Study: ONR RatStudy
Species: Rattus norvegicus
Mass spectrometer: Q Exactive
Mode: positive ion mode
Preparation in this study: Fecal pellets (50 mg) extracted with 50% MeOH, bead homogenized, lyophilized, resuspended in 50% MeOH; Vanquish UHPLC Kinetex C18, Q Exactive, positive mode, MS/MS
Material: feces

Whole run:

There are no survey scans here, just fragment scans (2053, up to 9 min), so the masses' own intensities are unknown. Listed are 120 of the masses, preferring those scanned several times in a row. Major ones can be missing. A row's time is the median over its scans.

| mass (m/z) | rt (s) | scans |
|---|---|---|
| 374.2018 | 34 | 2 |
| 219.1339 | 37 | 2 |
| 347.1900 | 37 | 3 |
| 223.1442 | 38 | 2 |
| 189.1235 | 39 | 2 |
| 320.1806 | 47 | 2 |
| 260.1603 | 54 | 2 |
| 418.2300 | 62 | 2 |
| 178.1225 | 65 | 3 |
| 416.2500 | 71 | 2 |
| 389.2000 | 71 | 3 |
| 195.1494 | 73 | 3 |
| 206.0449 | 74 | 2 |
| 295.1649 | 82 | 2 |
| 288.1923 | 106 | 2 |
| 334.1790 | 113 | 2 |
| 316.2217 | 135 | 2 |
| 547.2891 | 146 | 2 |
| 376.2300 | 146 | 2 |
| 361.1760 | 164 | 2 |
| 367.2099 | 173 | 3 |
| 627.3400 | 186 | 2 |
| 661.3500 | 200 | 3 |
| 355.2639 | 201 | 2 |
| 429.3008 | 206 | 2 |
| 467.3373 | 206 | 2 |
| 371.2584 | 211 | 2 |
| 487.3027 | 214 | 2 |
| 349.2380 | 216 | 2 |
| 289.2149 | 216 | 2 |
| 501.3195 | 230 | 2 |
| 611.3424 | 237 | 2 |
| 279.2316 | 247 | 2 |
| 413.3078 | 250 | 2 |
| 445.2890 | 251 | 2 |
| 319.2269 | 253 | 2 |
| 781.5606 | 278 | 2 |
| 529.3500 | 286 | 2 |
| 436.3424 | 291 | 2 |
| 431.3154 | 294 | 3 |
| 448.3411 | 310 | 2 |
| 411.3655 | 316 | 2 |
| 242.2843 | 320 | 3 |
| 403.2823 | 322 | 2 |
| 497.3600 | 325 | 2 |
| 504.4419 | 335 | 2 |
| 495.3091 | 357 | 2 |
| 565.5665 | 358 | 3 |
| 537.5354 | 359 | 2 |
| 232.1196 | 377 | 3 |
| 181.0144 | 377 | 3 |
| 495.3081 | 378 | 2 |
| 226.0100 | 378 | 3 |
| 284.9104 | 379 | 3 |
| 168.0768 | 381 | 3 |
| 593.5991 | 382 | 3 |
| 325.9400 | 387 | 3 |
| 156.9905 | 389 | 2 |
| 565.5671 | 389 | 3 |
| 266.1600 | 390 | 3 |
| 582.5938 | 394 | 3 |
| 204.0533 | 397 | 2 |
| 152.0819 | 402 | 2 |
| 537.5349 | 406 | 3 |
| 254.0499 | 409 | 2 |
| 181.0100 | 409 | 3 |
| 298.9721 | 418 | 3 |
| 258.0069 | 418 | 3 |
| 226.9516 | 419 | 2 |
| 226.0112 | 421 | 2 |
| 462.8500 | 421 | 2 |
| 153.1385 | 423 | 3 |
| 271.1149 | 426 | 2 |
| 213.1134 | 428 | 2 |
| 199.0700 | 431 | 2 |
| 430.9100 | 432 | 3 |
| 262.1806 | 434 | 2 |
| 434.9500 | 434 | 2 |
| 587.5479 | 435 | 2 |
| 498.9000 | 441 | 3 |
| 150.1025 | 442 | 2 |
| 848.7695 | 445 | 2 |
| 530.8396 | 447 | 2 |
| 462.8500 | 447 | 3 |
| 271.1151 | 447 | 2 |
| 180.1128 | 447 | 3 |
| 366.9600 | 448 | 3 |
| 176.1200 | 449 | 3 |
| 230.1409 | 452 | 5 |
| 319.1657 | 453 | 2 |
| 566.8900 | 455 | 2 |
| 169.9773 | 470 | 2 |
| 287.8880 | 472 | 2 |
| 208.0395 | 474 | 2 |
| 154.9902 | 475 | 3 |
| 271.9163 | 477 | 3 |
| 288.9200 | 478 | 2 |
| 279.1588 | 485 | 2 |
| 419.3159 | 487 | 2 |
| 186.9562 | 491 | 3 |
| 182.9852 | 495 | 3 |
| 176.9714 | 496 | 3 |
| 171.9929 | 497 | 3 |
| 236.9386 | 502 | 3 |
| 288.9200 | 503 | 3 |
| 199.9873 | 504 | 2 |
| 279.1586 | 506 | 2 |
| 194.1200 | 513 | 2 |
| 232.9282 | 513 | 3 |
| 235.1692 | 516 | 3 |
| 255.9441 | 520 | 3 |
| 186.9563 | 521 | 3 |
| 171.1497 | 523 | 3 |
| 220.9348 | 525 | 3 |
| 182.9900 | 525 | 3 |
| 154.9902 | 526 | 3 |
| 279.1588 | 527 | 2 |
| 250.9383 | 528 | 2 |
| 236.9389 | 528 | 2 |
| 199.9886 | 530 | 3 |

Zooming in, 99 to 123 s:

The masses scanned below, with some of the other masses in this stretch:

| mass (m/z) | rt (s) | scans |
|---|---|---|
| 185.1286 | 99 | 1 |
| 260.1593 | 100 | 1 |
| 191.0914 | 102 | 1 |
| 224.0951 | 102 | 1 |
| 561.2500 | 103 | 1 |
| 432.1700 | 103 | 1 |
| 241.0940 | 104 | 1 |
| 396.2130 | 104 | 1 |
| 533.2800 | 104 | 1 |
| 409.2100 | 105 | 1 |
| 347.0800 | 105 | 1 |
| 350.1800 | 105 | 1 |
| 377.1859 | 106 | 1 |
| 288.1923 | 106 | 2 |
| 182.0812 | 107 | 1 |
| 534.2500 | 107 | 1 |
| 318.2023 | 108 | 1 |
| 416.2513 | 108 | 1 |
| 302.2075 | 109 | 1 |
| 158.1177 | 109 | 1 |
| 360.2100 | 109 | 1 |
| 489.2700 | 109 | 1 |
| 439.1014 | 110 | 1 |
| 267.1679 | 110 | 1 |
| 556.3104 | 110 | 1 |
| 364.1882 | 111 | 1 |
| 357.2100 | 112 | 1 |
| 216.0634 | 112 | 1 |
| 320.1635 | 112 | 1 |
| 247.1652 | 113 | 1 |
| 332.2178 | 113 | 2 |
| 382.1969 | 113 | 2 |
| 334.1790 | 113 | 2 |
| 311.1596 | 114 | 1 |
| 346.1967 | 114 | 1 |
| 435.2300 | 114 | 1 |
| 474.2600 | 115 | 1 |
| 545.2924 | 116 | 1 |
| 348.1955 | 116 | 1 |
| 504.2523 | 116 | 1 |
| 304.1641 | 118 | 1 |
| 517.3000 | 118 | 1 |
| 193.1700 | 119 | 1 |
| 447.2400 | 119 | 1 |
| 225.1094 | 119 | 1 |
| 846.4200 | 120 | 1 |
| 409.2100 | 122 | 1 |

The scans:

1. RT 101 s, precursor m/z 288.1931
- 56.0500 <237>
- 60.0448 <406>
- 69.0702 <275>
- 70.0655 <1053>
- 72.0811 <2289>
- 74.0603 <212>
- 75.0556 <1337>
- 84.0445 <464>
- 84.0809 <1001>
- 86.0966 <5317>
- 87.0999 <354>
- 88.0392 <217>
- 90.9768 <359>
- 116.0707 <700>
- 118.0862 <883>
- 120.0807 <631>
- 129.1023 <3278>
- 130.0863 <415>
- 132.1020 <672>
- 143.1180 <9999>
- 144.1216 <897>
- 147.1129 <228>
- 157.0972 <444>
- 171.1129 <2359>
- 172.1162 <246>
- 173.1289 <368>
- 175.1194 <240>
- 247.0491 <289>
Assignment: C13H26N3O4+; most likely C13H25N3O4 as [M+H]+. No structure assigned.
Annotated peaks: 60.0448 C2H6NO+; 70.0655 C4H8N+; 72.0811 C4H10N+; 75.0556 C2H7N2O+; 84.0445 C4H6NO+; 84.0809 C5H10N+; 86.0966 C5H12N+; 116.0707 C5H10NO2+; 118.0862 C5H12NO2+; 120.0807 C8H10N+; 129.1023 C6H13N2O+; 130.0863 C6H12NO2+; 132.1020 C6H14NO2+; 143.1180 C7H15N2O+; 157.0972 C7H13N2O2+; 171.1129 C8H15N2O2+
Structure candidates for C13H25N3O4 [M+H]+, most likely first: Gly-Ile-Val, CCC(C)C(NC(=O)CN)C(=O)NC(C(=O)O)C(C)C, p=23%; Gly-Leu-Val, CC(C)CC(NC(=O)CN)C(=O)NC(C(=O)O)C(C)C, p=7%; other, p=70%

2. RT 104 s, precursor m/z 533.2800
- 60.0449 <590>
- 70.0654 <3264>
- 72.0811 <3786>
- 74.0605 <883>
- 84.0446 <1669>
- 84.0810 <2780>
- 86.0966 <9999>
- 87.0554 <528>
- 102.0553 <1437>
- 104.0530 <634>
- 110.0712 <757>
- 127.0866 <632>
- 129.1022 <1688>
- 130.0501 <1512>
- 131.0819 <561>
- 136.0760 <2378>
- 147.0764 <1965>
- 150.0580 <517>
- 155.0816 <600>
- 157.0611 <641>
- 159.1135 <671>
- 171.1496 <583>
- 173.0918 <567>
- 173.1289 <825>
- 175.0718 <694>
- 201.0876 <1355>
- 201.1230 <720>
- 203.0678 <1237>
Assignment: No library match. No formula scored well. By mass alone: 173.0918 C7H13N2O3+, 171.1496 C9H19N2O+, 147.0764 C5H11N2O3+, 136.0760 C8H10NO+, 130.0501 C5H8NO3+, 110.0712 C5H8N3+, 102.0553 C4H8NO2+, 87.0554 C3H7N2O+, 86.0966 C5H12N+, 84.0810 C5H10N+, 84.0446 C4H6NO+, 74.0605 C3H8NO+, 72.0811 C4H10N+, 70.0654 C4H8N+, 60.0449 C2H6NO+.

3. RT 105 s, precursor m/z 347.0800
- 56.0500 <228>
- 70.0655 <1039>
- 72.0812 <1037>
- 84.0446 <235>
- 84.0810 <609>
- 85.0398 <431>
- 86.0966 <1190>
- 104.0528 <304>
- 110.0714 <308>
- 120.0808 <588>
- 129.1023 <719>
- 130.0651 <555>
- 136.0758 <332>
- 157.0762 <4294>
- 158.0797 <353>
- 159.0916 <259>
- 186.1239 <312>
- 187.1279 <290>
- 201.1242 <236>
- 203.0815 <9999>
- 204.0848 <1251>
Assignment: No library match. Ranked ion formulas (unconfirmed): C15H15N4O4S+ 0.10. By mass alone: 157.0762 C10H9N2+, 130.0651 C9H8N+, 120.0808 C8H10N+, 86.0966 C5H12N+, 84.0810 C5H10N+, 72.0812 C4H10N+, 70.0655 C4H8N+.

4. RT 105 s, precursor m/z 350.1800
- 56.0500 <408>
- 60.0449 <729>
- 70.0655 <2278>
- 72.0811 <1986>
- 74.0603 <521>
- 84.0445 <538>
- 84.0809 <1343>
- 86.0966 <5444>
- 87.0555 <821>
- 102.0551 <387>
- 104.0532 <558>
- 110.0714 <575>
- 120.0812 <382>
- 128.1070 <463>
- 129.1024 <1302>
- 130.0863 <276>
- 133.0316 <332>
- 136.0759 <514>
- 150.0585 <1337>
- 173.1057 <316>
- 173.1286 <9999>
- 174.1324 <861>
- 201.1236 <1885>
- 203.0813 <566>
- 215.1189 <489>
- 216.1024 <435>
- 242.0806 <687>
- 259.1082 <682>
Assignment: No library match. No formula scored well. By mass alone: 87.0555 C3H7N2O+, 86.0966 C5H12N+, 84.0809 C5H10N+, 84.0445 C4H6NO+, 74.0603 C3H8NO+, 72.0811 C4H10N+, 70.0655 C4H8N+, 60.0449 C2H6NO+.

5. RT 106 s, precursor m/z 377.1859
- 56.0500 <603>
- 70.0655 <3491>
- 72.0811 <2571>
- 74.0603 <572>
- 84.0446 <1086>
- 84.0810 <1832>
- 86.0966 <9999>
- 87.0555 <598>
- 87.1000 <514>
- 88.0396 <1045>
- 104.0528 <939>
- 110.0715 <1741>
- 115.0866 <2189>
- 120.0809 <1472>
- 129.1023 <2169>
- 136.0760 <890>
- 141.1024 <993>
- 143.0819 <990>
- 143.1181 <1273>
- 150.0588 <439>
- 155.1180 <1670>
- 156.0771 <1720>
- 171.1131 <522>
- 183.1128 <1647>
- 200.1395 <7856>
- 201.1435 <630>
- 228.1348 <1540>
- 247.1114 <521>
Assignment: [M+H]+ of C15H28N4O5S; a weak lead is Ile-Asn-Met, CCC(C)C(N)C(=O)NC(CC(N)=O)C(=O)NC(CCSC)C(=O)O or something close to it. Likely class: Polypeptides.
Annotated peaks: 56.0500 C3H6N+; 70.0655 C4H8N+; 72.0811 C4H10N+; 74.0603 C3H8NO+; 84.0446 C4H6NO+; 84.0810 C5H10N+; 86.0966 C5H12N+; 87.0555 C3H7N2O+; 88.0396 C3H6NO2+; 104.0528 C4H10NS+; 110.0715 C5H8N3+; 115.0866 C5H11N2O+; 120.0809 C8H10N+; 129.1023 C6H13N2O+; 136.0760 C8H10NO+; 141.1024 C7H13N2O+; 143.0819 C6H11N2O2+; 143.1181 C7H15N2O+; 150.0588 C5H12NO2S+; 155.1180 C8H15N2O+; 156.0771 C6H10N3O2+; 171.1131 C8H15N2O2+; 183.1128 C9H15N2O2+; 200.1395 C9H18N3O2+; 228.1348 C10H18N3O3+; 247.1114 C10H19N2O3S+

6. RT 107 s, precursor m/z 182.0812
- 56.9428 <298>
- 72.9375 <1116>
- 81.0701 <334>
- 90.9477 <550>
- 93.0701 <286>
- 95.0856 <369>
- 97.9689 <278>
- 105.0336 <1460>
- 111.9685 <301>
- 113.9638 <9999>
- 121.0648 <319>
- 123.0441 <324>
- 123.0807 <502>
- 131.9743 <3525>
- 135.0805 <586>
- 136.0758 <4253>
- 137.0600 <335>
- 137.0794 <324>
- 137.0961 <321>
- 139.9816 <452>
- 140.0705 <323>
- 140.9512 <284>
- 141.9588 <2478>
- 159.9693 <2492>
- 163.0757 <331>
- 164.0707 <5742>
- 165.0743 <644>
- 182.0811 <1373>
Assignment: Tentative composition C9H12NO3+. Some main peaks are unassigned, so the spectrum may be mixed.

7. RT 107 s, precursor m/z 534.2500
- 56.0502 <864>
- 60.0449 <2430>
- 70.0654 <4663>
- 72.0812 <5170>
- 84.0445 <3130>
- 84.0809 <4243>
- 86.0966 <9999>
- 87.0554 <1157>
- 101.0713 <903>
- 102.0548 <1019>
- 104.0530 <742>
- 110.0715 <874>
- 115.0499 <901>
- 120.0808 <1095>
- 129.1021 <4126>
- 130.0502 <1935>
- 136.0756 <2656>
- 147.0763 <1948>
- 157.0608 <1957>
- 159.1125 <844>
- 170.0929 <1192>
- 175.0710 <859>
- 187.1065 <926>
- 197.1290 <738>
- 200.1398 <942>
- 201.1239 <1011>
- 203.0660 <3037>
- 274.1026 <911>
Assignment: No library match. No formula scored well. By mass alone: 157.0608 C6H9N2O3+, 147.0763 C5H11N2O3+, 130.0502 C5H8NO3+, 120.0808 C8H10N+, 115.0499 C4H7N2O2+, 102.0548 C4H8NO2+, 101.0713 C4H9N2O+, 87.0554 C3H7N2O+, 86.0966 C5H12N+, 84.0809 C5H10N+, 84.0445 C4H6NO+, 72.0812 C4H10N+, 70.0654 C4H8N+, 60.0449 C2H6NO+, 56.0502 C3H6N+.

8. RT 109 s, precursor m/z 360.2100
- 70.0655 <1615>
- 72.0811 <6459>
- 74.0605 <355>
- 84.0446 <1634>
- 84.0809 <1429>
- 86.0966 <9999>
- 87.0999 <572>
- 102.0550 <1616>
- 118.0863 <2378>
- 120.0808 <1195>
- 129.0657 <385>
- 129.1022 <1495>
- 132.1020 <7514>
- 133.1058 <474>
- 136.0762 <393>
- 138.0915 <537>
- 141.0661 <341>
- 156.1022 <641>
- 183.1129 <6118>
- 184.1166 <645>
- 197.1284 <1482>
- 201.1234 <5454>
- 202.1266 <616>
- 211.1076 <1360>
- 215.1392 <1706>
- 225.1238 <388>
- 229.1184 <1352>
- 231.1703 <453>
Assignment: [M+H]+ of C16H29N3O6; a weak lead is Glu-Val-Leu, CC(C)CC(NC(=O)C(NC(=O)C(N)CCC(=O)O)C(C)C)C(=O)O or something close to it.
Annotated peaks: 70.0655 C4H8N+; 72.0811 C4H10N+; 84.0446 C4H6NO+; 84.0809 C5H10N+; 86.0966 C5H12N+; 102.0550 C4H8NO2+; 118.0863 C5H12NO2+; 120.0808 C8H10N+; 129.1022 C6H13N2O+; 132.1020 C6H14NO2+; 138.0915 C8H12NO+; 156.1022 C8H14NO2+; 183.1129 C9H15N2O2+; 197.1284 C10H17N2O2+; 201.1234 C9H17N2O3+; 211.1076 C10H15N2O3+; 215.1392 C10H19N2O3+; 229.1184 C10H17N2O4+; 231.1703 C11H23N2O3+
Structure candidates for C16H29N3O6 [M+H]+, most likely first: Glu-Val-Leu, CC(C)CC(NC(=O)C(NC(=O)C(N)CCC(=O)O)C(C)C)C(=O)O, p=36%; Glu-Val-Ile, CCC(C)C(NC(=O)C(NC(=O)C(N)CCC(=O)O)C(C)C)C(=O)O, p=5%; other, p=59%

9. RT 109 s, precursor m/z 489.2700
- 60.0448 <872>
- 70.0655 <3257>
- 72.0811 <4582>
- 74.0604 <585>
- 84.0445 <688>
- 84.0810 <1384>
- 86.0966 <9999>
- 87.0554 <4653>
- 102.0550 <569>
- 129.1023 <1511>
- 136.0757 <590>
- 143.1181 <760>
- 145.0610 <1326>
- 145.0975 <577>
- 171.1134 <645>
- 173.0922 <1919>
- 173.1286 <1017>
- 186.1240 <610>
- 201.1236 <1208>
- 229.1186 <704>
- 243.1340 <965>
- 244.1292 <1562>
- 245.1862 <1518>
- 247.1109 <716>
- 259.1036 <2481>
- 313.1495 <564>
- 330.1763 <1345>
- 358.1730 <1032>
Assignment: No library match. No formula scored well. By mass alone: 143.1181 C7H15N2O+, 102.0550 C4H8NO2+, 87.0554 C3H7N2O+, 86.0966 C5H12N+, 84.0810 C5H10N+, 84.0445 C4H6NO+, 74.0604 C3H8NO+, 72.0811 C4H10N+, 70.0655 C4H8N+, 60.0448 C2H6NO+.

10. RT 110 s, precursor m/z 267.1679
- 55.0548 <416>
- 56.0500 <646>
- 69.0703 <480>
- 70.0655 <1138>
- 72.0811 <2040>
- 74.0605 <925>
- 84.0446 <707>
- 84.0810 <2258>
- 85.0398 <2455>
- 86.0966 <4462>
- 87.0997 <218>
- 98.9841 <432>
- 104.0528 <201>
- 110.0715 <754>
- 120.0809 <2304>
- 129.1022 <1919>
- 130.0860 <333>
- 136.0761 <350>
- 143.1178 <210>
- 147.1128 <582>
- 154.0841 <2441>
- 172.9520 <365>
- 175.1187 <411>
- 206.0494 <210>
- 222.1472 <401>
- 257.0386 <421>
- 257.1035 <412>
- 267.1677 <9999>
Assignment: C12H24N2NaO3+; most likely C12H24N2O3 as [M+Na]+. No structure assigned. Likely class: Carboxylic acids and derivatives.
Annotated peaks: 55.0548 C4H7+; 56.0500 C3H6N+; 69.0703 C5H9+; 70.0655 C4H8N+; 72.0811 C4H10N+; 74.0605 C3H8NO+; 84.0446 C4H6NO+; 84.0810 C5H10N+; 85.0398 C3H5N2O+; 86.0966 C5H12N+; 120.0809 C8H10N+; 129.1022 C6H13N2O+; 130.0860 C6H12NO2+; 136.0761 C8H10NO+; 143.1178 C7H15N2O+; 147.1128 C6H15N2O2+; 154.0841 C6H13NNaO2+; 222.1472 C11H21NNaO2+ loss of CH3NO; 267.1677 C12H24N2NaO3+ (precursor)
Structure candidates for C12H24N2O3 [M+Na]+, most likely first: Isoleucylisoleucine, CCC(C)C(N)C(=O)NC(C(=O)O)C(C)CC, p=6%; H-Ile-Leu-OH, CCC(C)C(N)C(=O)NC(CC(C)C)C(=O)O, p=4%; Leucylleucine, CC(C)CC(N)C(=O)NC(CC(C)C)C(=O)O, p=4%; other, p=86%

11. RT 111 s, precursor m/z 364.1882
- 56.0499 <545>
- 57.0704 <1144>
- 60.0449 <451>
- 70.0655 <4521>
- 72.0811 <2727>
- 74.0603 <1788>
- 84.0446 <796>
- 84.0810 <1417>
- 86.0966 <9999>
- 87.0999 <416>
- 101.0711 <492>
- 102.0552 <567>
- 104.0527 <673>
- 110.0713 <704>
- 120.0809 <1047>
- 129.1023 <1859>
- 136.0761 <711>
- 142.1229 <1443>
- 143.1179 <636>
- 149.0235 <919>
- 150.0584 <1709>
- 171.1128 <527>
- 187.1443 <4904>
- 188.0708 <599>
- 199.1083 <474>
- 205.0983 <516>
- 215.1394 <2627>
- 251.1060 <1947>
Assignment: Tentative composition C15H30N3O5S+.
Annotated peaks: 56.0499 C3H6N+; 57.0704 C4H9+; 60.0449 C2H6NO+; 70.0655 C4H8N+; 72.0811 C4H10N+; 74.0603 C3H8NO+; 84.0446 C4H6NO+; 84.0810 C5H10N+; 86.0966 C5H12N+; 101.0711 C4H9N2O+; 102.0552 C4H8NO2+; 104.0527 C4H10NS+; 110.0713 C5H8N3+; 120.0809 C8H10N+; 129.1023 C6H13N2O+; 136.0761 C8H10NO+; 142.1229 C8H16NO+; 143.1179 C7H15N2O+; 149.0235 C8H5O3+; 150.0584 C5H12NO2S+; 171.1128 C8H15N2O2+; 187.1443 C9H19N2O2+; 188.0708 C11H10NO2+; 199.1083 C9H15N2O3+; 215.1394 C10H19N2O3+; 251.1060 C9H19N2O4S+
Structure candidates for C15H29N3O5S [M+H]+, most likely first: Ile-Thr-Met, CCC(C)C(N)C(=O)NC(C(=O)NC(CCSC)C(=O)O)C(C)O, p=25%; Leu-Thr-Met, CSCCC(NC(=O)C(NC(=O)C(N)CC(C)C)C(C)O)C(=O)O, p=5%; other, p=70%

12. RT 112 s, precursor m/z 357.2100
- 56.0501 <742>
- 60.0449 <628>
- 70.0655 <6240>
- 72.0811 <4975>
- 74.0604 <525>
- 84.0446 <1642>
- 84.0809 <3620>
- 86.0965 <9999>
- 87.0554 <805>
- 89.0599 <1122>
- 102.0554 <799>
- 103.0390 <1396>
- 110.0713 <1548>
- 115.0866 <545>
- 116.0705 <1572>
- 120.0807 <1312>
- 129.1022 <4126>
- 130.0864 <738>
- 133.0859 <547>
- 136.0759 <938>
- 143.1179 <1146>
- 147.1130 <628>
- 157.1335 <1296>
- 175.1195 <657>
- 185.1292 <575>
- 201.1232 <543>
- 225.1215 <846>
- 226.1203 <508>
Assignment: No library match. No formula scored well. By mass alone: 120.0807 C8H10N+, 116.0705 C5H10NO2+, 115.0866 C5H11N2O+, 103.0390 C4H7O3+, 102.0554 C4H8NO2+, 89.0599 C4H9O2+, 87.0554 C3H7N2O+, 86.0965 C5H12N+, 84.0809 C5H10N+, 84.0446 C4H6NO+, 74.0604 C3H8NO+, 72.0811 C4H10N+, 70.0655 C4H8N+, 60.0449 C2H6NO+, 56.0501 C3H6N+.

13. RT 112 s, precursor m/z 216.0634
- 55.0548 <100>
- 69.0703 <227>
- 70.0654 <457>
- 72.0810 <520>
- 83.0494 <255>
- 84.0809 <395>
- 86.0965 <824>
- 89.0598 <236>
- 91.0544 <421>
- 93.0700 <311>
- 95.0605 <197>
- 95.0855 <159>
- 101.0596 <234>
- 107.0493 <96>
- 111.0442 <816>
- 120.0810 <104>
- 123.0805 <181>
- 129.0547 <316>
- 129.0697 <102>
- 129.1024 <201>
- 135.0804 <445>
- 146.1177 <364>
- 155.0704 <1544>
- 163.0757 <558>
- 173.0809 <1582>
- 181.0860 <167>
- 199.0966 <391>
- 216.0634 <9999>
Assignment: Tentative composition C10H11NNaO3+. Another ion of the same compound would help confirm this.
Annotated peaks: 55.0548 C4H7+; 69.0703 C5H9+; 70.0654 C4H8N+; 83.0494 C5H7O+; 89.0598 C4H9O2+; 91.0544 C7H7+; 93.0700 C7H9+; 95.0855 C7H11+; 101.0596 C5H9O2+; 107.0493 C7H7O+; 111.0442 C6H7O2+; 120.0810 C8H10N+ loss of C2HNaO3; 123.0805 C8H11O+ loss of C2NNaO2; 129.0547 C6H9O3+ loss of C4H2NNa; 129.0697 C10H9+ loss of H2NNaO3; 135.0804 C9H11O+ loss of CNNaO2; 163.0757 C10H11O2+ loss of NNaO; 216.0634 C10H11NNaO3+ (precursor)

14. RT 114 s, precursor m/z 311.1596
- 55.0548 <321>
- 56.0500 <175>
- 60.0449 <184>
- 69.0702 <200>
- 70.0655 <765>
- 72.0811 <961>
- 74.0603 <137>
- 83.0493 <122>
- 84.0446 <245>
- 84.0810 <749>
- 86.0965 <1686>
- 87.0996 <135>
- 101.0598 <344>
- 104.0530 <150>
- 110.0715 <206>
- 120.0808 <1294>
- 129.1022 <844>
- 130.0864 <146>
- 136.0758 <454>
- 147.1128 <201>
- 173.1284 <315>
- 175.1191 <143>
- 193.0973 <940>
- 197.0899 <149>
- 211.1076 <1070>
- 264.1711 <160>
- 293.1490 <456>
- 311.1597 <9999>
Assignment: Tentative composition C15H23N2O5+. This scan alone may not settle the call.
Annotated peaks: 55.0548 C4H7+; 56.0500 C3H6N+; 60.0449 C2H6NO+; 69.0702 C5H9+; 70.0655 C4H8N+; 72.0811 C4H10N+; 74.0603 C3H8NO+; 83.0493 C5H7O+; 84.0446 C4H6NO+; 84.0810 C5H10N+; 86.0965 C5H12N+; 101.0598 C5H9O2+; 120.0808 C8H10N+; 129.1022 C6H13N2O+; 130.0864 C6H12NO2+; 136.0758 C8H10NO+; 147.1128 C6H15N2O2+; 173.1284 C8H17N2O2+; 193.0973 C10H13N2O2+; 211.1076 C10H15N2O3+; 293.1490 C15H21N2O4+ loss of H2O; 311.1597 C15H23N2O5+ (precursor)

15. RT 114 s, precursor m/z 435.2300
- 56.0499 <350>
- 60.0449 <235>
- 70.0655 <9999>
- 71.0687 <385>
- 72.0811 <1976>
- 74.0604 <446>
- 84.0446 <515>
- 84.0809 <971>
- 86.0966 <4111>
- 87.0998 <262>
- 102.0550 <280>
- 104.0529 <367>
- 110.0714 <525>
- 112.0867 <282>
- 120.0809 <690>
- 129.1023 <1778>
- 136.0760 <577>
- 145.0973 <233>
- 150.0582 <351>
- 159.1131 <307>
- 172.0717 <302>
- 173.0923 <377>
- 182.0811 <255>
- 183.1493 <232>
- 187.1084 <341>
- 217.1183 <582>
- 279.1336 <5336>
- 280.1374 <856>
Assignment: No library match. Ranked ion formulas (unconfirmed): C23H35N2O4S+ 0.19. By mass alone: 136.0760 C8H10NO+, 120.0809 C8H10N+, 86.0966 C5H12N+, 84.0809 C5H10N+, 84.0446 C4H6NO+, 72.0811 C4H10N+, 70.0655 C4H8N+.

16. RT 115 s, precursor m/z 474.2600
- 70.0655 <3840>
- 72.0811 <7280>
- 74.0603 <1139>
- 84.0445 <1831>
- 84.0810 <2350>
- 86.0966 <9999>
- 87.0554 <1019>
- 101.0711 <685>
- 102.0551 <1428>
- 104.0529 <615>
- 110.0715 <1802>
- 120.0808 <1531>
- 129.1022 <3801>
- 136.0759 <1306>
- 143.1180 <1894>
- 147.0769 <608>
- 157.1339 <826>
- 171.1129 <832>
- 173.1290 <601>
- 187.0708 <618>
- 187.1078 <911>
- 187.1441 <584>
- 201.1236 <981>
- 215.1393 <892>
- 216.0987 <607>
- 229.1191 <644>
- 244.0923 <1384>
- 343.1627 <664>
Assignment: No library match. Ranked ion formulas (unconfirmed): C25H36N3O6+ 0.18. By mass alone: 157.1339 C8H17N2O+, 120.0808 C8H10N+, 102.0551 C4H8NO2+, 101.0711 C4H9N2O+, 87.0554 C3H7N2O+, 86.0966 C5H12N+, 84.0810 C5H10N+, 84.0445 C4H6NO+, 74.0603 C3H8NO+, 72.0811 C4H10N+, 70.0655 C4H8N+.

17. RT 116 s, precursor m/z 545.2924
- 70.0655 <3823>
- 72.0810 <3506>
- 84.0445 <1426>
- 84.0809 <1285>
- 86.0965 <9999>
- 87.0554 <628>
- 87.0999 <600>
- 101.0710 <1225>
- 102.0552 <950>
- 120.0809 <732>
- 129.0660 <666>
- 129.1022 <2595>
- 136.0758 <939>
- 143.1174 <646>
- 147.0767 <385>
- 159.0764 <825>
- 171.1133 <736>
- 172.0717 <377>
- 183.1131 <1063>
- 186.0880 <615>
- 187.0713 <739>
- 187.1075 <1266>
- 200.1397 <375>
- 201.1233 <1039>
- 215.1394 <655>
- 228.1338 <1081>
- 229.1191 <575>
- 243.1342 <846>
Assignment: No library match. Ranked ion formulas (unconfirmed): C22H45N2O13+ 0.14. By mass alone: 159.0764 C6H11N2O3+, 129.0660 C5H9N2O2+, 120.0809 C8H10N+, 102.0552 C4H8NO2+, 101.0710 C4H9N2O+, 87.0554 C3H7N2O+, 86.0965 C5H12N+, 84.0809 C5H10N+, 84.0445 C4H6NO+, 72.0810 C4H10N+, 70.0655 C4H8N+.

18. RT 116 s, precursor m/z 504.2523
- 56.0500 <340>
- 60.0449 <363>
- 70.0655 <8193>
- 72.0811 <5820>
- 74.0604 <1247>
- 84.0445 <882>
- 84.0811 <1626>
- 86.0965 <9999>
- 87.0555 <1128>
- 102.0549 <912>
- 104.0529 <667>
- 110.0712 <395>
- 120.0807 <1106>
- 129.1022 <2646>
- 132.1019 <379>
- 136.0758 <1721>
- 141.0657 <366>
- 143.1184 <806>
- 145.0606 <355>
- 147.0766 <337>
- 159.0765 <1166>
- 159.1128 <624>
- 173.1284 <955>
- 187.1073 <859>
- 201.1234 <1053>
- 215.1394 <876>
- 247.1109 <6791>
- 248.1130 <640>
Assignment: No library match. Ranked ion formulas (unconfirmed): C26H38N3O5S+ 0.09. By mass alone: 159.0765 C6H11N2O3+, 143.1184 C7H15N2O+, 120.0807 C8H10N+, 102.0549 C4H8NO2+, 87.0555 C3H7N2O+, 86.0965 C5H12N+, 84.0811 C5H10N+, 84.0445 C4H6NO+, 74.0604 C3H8NO+, 72.0811 C4H10N+, 70.0655 C4H8N+.

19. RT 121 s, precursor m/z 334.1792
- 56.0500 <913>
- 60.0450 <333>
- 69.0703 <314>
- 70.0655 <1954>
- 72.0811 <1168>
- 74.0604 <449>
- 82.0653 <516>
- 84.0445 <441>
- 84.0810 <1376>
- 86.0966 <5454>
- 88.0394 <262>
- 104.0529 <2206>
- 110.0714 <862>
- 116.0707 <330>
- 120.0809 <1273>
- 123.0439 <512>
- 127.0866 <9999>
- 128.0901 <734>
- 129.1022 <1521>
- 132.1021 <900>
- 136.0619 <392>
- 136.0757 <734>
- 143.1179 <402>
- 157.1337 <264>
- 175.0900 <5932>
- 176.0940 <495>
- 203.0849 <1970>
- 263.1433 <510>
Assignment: C14H28N3O4S+; most likely C14H27N3O4S as [M+H]+. No structure assigned. Likely class: Carboxylic acids and derivatives.
Annotated peaks: 56.0500 C3H6N+; 70.0655 C4H8N+; 72.0811 C4H10N+; 74.0604 C3H8NO+; 82.0653 C5H8N+; 84.0445 C4H6NO+; 84.0810 C5H10N+; 86.0966 C5H12N+; 104.0529 C4H10NS+; 110.0714 C5H8N3+; 120.0809 C8H10N+; 123.0439 C7H7O2+; 127.0866 C6H11N2O+; 129.1022 C6H13N2O+; 132.1021 C6H14NO2+; 136.0757 C8H10NO+; 143.1179 C7H15N2O+; 175.0900 C7H15N2OS+; 203.0849 C8H15N2O2S+; 263.1433 C11H23N2O3S+ loss of C3H5NO
Structure candidates for C14H27N3O4S [M+H]+, most likely first: Ala-Met-Ile, CCC(C)C(NC(=O)C(CCSC)NC(=O)C(C)N)C(=O)O, p=25%; other, p=75%

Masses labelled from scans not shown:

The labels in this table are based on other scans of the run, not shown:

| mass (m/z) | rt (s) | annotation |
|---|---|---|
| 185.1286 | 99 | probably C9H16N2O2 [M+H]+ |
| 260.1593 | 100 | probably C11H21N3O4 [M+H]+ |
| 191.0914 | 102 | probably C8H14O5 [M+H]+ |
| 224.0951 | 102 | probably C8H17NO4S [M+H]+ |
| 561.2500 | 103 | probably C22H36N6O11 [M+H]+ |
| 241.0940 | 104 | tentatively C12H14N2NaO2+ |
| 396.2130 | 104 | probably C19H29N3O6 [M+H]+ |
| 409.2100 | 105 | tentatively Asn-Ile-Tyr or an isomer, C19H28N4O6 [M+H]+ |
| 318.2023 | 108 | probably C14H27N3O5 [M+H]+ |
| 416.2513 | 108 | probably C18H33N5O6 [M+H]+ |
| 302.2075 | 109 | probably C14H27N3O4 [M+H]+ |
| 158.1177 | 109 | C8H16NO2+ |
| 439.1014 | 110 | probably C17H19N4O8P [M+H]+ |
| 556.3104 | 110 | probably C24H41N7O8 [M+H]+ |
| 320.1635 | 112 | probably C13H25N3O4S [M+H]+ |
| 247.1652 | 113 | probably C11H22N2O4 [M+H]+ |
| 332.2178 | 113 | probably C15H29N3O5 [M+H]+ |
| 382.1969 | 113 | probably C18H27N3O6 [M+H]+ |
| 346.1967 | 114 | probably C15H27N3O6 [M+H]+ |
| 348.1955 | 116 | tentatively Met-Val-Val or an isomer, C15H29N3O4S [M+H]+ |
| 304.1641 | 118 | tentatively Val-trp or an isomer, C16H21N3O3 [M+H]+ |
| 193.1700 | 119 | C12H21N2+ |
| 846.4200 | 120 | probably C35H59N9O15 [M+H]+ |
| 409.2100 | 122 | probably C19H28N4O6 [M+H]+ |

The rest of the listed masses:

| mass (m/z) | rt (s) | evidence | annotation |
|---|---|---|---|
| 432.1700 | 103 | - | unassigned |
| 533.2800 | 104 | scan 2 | unassigned |
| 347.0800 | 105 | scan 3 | unassigned |
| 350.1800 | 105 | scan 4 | unassigned |
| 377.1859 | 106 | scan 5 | tentatively Ile-Asn-Met or an isomer, C15H28N4O5S [M+H]+ |
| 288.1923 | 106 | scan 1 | probably C13H25N3O4 [M+H]+ |
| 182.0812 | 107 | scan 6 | tentatively C9H12NO3+ (the spectrum may be mixed) |
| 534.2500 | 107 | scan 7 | unassigned |
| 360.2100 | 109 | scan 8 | tentatively Glu-Val-Leu or an isomer, C16H29N3O6 [M+H]+ |
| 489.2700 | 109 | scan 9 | unassigned |
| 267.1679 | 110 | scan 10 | probably C12H24N2O3 [M+Na]+ |
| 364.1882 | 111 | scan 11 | tentatively C15H30N3O5S+ |
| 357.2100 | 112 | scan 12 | unassigned |
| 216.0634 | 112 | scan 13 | tentatively C10H11NNaO3+ |
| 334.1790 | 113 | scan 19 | probably C14H27N3O4S [M+H]+ |
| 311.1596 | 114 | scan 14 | tentatively C15H23N2O5+ |
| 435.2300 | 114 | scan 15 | unassigned |
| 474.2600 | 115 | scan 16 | unassigned |
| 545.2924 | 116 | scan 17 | unassigned |
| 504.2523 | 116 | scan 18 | unassigned |
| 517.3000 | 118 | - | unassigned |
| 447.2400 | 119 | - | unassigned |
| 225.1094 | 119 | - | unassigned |